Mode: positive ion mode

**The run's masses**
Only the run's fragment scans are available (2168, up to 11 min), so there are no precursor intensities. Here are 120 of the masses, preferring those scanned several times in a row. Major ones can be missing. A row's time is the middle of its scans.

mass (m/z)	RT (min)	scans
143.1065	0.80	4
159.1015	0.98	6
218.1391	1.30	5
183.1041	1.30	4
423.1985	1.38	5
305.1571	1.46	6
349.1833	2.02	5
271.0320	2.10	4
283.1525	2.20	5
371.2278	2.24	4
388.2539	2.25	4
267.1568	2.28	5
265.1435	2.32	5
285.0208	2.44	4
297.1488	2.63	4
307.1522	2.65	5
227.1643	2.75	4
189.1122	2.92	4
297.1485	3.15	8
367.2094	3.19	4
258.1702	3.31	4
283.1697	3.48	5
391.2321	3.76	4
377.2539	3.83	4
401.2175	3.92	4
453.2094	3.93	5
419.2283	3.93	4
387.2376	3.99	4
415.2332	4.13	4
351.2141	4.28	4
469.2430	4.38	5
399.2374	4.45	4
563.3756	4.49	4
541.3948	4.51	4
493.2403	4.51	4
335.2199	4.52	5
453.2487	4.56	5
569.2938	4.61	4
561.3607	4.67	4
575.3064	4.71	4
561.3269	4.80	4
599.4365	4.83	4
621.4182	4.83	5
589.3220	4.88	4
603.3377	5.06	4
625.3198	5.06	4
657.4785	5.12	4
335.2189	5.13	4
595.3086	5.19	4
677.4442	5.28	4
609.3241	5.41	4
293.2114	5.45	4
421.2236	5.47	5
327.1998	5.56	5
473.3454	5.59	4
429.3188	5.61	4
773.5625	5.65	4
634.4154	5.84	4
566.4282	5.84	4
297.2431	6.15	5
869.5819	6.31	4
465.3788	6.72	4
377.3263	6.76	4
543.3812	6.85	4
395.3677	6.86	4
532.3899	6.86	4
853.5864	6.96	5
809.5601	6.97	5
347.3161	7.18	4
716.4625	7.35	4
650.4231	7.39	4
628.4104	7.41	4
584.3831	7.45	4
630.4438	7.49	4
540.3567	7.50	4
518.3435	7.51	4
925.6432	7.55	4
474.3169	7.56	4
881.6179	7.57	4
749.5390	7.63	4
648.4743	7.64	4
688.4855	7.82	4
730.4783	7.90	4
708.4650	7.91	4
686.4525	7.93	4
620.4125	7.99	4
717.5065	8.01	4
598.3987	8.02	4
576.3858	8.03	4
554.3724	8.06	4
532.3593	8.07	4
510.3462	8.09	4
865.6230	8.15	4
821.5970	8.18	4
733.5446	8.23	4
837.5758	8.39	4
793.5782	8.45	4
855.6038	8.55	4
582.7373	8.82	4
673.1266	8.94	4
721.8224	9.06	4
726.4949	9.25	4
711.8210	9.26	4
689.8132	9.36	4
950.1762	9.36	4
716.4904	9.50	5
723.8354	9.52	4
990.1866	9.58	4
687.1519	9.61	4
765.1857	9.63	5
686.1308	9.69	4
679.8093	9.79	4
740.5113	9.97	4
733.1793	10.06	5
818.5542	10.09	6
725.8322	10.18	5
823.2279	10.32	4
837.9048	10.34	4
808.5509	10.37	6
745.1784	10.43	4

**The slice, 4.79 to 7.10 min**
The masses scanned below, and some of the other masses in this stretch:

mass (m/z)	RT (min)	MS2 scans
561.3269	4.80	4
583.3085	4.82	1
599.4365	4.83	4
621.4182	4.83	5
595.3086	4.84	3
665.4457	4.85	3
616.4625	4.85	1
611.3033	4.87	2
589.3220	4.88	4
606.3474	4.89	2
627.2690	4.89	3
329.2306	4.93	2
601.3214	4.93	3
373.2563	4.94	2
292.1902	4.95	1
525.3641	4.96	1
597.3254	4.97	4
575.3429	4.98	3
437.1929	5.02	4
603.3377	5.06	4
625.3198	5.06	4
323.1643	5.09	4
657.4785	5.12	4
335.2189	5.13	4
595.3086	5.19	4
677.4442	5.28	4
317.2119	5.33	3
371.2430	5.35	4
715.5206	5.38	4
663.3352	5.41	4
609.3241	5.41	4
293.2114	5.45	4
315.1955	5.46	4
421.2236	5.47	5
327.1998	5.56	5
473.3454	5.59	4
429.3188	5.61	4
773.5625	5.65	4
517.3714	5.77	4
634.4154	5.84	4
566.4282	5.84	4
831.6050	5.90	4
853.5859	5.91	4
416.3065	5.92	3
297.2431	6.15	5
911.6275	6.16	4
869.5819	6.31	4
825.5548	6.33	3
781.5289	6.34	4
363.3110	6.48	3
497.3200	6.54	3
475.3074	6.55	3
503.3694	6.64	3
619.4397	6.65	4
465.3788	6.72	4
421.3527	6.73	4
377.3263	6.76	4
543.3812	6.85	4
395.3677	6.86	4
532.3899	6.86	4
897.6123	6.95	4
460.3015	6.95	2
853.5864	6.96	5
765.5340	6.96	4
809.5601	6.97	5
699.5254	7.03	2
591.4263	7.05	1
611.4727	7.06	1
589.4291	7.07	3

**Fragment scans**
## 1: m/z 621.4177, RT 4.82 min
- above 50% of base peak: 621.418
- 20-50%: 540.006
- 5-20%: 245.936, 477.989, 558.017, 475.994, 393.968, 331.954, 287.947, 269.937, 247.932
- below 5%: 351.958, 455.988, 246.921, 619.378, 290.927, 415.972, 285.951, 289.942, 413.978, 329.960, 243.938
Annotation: Ion formula C30H62NaO11+; adduct and structure open. This ion alone may not settle the call.

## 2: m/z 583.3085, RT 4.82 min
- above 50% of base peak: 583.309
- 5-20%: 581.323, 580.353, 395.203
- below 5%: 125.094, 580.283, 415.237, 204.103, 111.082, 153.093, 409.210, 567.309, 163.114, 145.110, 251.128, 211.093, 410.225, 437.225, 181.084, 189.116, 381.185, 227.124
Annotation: Ion formula probably C28H48NaO11+. This ion alone may not settle the call.

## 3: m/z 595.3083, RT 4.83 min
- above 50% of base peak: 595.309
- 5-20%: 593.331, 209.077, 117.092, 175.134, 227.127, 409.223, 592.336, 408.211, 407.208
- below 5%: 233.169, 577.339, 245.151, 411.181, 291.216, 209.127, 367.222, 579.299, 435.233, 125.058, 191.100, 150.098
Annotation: Ion formula probably C29H48NaO11+. This ion alone may not settle the call.

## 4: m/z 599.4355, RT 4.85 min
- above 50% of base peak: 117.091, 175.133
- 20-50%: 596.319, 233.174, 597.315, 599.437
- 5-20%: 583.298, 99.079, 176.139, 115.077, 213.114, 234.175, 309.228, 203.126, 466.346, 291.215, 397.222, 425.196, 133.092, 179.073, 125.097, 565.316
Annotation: Likely PPG (10), CC(O)COC(C)COC(C)COC(C)COC(C)COC(C)COC(C)COC(C)COC(C)COC(C)CO or a close isomer (C30H62O11, [M+H]+). Estimated probability 0.70. Class: Organooxygen compounds. This scan alone may not settle the call.
Peak formulas, by exact mass:
- 117.091 = C6H13O2+
- 125.097 = C8H13O+
- 175.133 = C9H19O3+
- 233.174 = C12H25O4+
- 291.215 = C15H31O5+
- 309.228 = C15H33O6+
- 599.437 = C30H63O11+ precursor
Possible structures for C30H62O11 [M+H]+ (probability):
- PPG (10), CC(O)COC(C)COC(C)COC(C)COC(C)COC(C)COC(C)COC(C)COC(C)COC(C)CO, p=0.42
- CC(O)COC(C)COC(C)COC(C)COC(C)COCC(C)OCC(C)OCC(C)OCC(C)OCC(C)O, p=0.16
- not listed, p=0.42

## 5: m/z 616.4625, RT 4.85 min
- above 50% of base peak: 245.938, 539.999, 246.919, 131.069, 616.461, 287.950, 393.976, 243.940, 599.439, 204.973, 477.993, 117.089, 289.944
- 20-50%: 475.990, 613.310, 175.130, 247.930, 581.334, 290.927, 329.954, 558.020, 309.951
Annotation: Comes out with scan 4, and together they fit one molecule, C30H62O11, as [M+H]+ there and [M+NH4]+ here. That would make the ion C30H66NO11+.

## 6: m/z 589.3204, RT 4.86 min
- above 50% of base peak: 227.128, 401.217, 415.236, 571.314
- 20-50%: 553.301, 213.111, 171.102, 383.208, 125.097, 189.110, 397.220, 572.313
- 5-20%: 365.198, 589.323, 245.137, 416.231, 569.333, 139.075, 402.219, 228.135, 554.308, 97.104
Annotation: Ion formula probably C29H49O12+.
Peak formulas, by exact mass:
- 125.097 = C8H13O+
- 139.075 = C8H11O2+
- 171.102 = C9H15O3+
- 213.111 = C11H17O4+
- 227.128 = C12H19O4+
- 383.208 = C20H31O7+
- 397.220 = C21H33O7+
- 401.217 = C20H33O8+
- 553.301 = C29H45O10+ (loss of 2 H2O)
- 554.308 = C29H46O10+•
- 589.323 = C29H49O12+ precursor

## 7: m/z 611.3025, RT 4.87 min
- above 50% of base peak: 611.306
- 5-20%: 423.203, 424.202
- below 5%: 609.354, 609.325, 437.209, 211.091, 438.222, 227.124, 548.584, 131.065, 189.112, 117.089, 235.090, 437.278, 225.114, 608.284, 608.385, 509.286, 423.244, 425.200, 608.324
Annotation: Ion formula probably C29H48NaO12+. This scan alone may not settle the call.

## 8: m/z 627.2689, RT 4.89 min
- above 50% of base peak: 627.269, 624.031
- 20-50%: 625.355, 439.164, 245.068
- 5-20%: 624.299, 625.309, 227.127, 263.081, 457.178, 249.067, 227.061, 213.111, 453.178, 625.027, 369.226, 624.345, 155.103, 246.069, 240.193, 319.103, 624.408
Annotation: Ion formula probably C36H39N2O8+. This ion alone may not settle the call.

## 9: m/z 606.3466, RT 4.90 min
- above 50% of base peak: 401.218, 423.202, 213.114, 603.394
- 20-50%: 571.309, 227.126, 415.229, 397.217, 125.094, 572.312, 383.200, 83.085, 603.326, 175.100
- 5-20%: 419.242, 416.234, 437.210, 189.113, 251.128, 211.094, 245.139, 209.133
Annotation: Ion formula C29H52NO12+; adduct and structure open. This scan alone may not settle the call.

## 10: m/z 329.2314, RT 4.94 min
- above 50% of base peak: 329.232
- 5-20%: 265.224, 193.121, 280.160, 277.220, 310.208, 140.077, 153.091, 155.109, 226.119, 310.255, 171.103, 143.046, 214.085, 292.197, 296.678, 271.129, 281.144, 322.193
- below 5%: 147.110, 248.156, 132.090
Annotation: Ion formula probably C18H33O5+. This scan alone may not settle the call.

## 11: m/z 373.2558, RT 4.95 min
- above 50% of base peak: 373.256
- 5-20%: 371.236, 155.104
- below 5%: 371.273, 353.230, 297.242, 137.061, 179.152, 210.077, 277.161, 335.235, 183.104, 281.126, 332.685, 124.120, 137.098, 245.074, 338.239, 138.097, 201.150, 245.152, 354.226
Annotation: Unassigned.

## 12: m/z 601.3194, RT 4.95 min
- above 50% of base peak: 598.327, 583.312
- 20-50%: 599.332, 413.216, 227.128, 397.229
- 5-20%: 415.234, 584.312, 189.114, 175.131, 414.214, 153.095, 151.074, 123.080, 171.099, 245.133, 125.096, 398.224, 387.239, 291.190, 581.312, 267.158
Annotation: Ion formula C30H49O12+; adduct and structure open. This scan alone may not settle the call.

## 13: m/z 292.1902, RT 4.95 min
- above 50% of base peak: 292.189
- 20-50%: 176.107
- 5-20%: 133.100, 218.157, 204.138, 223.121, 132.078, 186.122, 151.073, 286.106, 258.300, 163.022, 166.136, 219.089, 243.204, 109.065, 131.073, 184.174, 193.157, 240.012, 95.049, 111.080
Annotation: Ion C17H26NO3+, likely [M+H]+ of C17H25NO3; structure open.

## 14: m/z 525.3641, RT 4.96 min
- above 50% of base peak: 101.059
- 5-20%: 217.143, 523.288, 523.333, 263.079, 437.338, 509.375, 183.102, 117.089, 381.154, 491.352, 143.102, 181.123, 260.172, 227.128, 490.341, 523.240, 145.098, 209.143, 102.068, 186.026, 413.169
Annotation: Ion formula probably C26H53O10+. This scan alone may not settle the call.

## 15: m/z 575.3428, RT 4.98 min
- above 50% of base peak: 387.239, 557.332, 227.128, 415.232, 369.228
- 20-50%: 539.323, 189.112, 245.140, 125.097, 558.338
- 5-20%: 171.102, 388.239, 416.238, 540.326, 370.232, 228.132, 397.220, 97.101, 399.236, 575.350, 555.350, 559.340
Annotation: Ion formula probably C29H51O11+.
Peak formulas, by exact mass:
- 97.101 = C7H13+
- 125.097 = C8H13O+
- 171.102 = C9H15O3+
- 189.112 = C9H17O4+
- 227.128 = C12H19O4+
- 369.228 = C20H33O6+
- 387.239 = C20H35O7+
- 397.220 = C21H33O7+
- 399.236 = C21H35O7+
- 415.232 = C21H35O8+
- 539.323 = C29H47O9+ (loss of 2 H2O)
- 557.332 = C29H49O10+ (loss of H2O)

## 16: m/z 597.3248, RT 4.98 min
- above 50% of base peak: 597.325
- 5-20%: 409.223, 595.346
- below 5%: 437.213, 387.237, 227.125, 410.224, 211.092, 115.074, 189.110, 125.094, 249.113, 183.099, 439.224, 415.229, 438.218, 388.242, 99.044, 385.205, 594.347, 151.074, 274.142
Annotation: Ion formula probably C29H50NaO11+.
Peak formulas, by exact mass:
- 99.044 = C5H7O2+
- 125.094 = C6H14NaO+
- 151.074 = C9H11O2+
- 183.099 = C8H16NaO3+
- 227.125 = C10H20NaO4+
- 249.113 = C14H17O4+
- 385.205 = C16H33O10+
- 387.237 = C20H35O7+
- 409.223 = C22H33O7+
- 415.229 = C19H36NaO8+
- 437.213 = C21H34NaO8+
- 597.325 = C29H50NaO11+ precursor

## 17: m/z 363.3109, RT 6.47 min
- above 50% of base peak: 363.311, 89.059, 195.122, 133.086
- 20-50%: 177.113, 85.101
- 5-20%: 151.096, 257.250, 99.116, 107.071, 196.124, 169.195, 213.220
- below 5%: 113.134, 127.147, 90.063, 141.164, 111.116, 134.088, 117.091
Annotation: Ion formula C20H43O5+; adduct and structure open. Estimated probability 1.00.
Peak formulas, by exact mass:
- 85.101 = C6H13+
- 99.116 = C7H15+
- 107.071 = C4H11O3+
- 151.096 = C6H15O4+
- 169.195 = C12H25+
- 195.122 = C8H19O5+
- 363.311 = C20H43O5+ precursor

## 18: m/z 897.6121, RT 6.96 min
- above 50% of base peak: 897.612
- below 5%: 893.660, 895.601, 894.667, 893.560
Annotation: Ion formula probably C44H90NaO16+. This ion alone may not settle the call.

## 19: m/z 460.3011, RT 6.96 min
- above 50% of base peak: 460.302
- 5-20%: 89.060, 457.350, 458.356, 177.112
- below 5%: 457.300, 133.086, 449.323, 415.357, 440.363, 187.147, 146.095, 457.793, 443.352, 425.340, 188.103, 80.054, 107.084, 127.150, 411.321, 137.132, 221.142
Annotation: Fragments with one fitting formula: 137.132 C10H17+, 133.086 C6H13O3+, 89.060 C4H9O2+.

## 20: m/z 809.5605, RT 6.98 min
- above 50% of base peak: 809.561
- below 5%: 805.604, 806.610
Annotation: Ion formula probably C40H82NaO14+. This ion alone may not settle the call.

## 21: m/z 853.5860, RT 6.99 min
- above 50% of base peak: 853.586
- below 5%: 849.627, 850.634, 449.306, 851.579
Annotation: Ion formula probably C42H86NaO15+. This ion alone may not settle the call.

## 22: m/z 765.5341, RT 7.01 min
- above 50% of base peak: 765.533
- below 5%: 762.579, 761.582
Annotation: Ion formula probably C38H78NaO13+. This ion alone may not settle the call.

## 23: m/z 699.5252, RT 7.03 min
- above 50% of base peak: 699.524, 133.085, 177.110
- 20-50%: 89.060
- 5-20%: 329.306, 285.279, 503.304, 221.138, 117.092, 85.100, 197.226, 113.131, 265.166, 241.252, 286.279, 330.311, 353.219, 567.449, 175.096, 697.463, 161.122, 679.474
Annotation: Ion formula probably C36H75O12+. This scan alone may not settle the call.

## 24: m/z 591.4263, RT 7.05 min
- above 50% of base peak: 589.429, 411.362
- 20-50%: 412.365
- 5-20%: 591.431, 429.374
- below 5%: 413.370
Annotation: Ion C35H59O7+, likely [M+H]+ of C35H58O7; structure open.

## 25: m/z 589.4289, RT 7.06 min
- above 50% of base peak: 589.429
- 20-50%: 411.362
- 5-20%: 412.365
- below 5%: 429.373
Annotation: Ion formula probably C30H62NaO9+. This ion alone may not settle the call.

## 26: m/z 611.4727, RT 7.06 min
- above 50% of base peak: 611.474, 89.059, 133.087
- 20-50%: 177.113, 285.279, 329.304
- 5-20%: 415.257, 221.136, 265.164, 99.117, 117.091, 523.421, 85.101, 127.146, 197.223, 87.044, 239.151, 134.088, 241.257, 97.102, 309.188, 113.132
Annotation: Likely CCCCCCCCCCCCCCOCCOCCOCCOCCOCCOCCOCCOCCOCCO or a close isomer (C32H66O10, [M+H]+). Estimated probability 0.71. Class: Organooxygen compounds.
Peak formulas, by exact mass:
- 85.101 = C6H13+
- 87.044 = C4H7O2+
- 89.059 = C4H9O2+
- 97.102 = C7H13+
- 99.117 = C7H15+
- 113.132 = C8H17+
- 117.091 = C6H13O2+
- 133.087 = C6H13O3+
- 265.164 = C12H25O6+
- 285.279 = C18H37O2+
- 329.304 = C20H41O3+
- 523.421 = C28H59O8+ (loss of C4H8O2)
- 611.474 = C32H67O10+ precursor

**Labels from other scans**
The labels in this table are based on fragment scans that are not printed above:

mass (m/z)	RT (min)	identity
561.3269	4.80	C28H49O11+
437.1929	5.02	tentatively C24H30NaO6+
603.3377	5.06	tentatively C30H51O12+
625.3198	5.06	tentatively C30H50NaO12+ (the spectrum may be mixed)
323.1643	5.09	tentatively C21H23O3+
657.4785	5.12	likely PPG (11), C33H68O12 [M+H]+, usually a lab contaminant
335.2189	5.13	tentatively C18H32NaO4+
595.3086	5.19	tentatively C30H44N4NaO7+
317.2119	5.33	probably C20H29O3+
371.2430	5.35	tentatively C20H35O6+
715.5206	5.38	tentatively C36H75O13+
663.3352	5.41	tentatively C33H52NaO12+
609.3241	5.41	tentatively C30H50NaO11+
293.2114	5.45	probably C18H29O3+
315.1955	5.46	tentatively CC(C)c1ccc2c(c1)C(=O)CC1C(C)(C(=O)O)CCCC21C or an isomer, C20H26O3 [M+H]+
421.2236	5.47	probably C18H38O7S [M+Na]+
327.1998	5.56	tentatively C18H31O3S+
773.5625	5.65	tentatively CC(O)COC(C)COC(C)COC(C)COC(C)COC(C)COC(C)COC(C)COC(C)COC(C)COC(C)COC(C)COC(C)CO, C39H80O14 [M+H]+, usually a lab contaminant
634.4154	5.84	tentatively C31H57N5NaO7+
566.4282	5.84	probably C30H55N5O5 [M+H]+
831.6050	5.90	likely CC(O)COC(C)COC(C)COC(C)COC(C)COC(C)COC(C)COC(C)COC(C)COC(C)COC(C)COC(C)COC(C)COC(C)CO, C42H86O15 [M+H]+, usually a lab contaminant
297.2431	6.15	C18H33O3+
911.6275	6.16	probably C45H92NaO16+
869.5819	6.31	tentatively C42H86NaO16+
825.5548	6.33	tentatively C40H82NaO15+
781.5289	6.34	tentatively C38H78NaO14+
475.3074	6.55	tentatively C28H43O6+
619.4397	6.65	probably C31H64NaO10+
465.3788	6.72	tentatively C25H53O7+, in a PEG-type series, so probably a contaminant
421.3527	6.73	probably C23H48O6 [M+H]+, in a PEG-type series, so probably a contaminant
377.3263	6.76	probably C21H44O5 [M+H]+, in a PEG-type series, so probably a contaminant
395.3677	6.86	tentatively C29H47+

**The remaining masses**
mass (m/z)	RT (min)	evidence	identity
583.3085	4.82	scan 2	tentatively C28H48NaO11+
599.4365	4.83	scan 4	likely PPG (10) or an isomer, C30H62O11 [M+H]+, usually a lab contaminant
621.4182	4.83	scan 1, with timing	probably [M+Na]+ of the molecule that gives 599.4365 (likely PPG (10) or an isomer), usually a lab contaminant
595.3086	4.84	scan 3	tentatively C29H48NaO11+
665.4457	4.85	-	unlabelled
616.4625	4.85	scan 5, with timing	probably [M+NH4]+ of the molecule that gives 599.4365 (likely PPG (10) or an isomer), usually a lab contaminant
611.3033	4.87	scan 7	tentatively C29H48NaO12+
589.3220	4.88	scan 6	tentatively C29H49O12+
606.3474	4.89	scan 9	probably C29H52NO12+
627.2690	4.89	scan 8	tentatively C36H39N2O8+
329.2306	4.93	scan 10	tentatively C18H33O5+
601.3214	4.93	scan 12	probably C30H49O12+
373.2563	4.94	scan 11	unlabelled
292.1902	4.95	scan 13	probably C17H25NO3 [M+H]+
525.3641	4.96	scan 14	tentatively C26H53O10+
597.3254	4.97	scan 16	tentatively C29H50NaO11+
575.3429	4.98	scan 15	tentatively C29H51O11+
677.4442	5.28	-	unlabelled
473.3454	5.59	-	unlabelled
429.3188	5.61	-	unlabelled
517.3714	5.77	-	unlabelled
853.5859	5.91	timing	probably [M+Na]+ of the molecule that gives 831.6050 (C42H86O15), usually a lab contaminant
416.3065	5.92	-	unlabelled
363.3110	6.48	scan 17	C20H43O5+, in a PEG-type series, so probably a contaminant
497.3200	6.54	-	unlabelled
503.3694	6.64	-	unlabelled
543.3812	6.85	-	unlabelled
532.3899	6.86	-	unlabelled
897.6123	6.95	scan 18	tentatively C44H90NaO16+
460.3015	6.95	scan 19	unlabelled
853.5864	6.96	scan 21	tentatively C42H86NaO15+
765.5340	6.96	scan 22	tentatively C38H78NaO13+
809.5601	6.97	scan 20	tentatively C40H82NaO14+
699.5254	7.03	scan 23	tentatively C36H75O12+, in a PEG-type series, so probably a contaminant
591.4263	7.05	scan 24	probably C35H58O7 [M+H]+
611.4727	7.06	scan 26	likely CCCCCCCCCCCCCCOCCOCCOCCOCCOCCOCCOCCOCCOCCO or an isomer, C32H66O10 [M+H]+, usually a lab contaminant
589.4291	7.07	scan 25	tentatively C30H62NaO9+

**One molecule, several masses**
- At 4.83 min, 3 masses probably come from one molecule, likely PPG (10) or an isomer (C30H62O11), usually a lab contaminant: 599.4365 [M+H]+, 621.4182 [M+Na]+ and 616.4625 [M+NH4]+.
- At 5.90 min, 2 masses probably come from one molecule, likely CC(O)COC(C)COC(C)COC(C)COC(C)COC(C)COC(C)COC(C)COC(C)COC(C)COC(C)COC(C)COC(C)COC(C)CO (C42H86O15), usually a lab contaminant: 831.6050 [M+H]+ and 853.5859 [M+Na]+.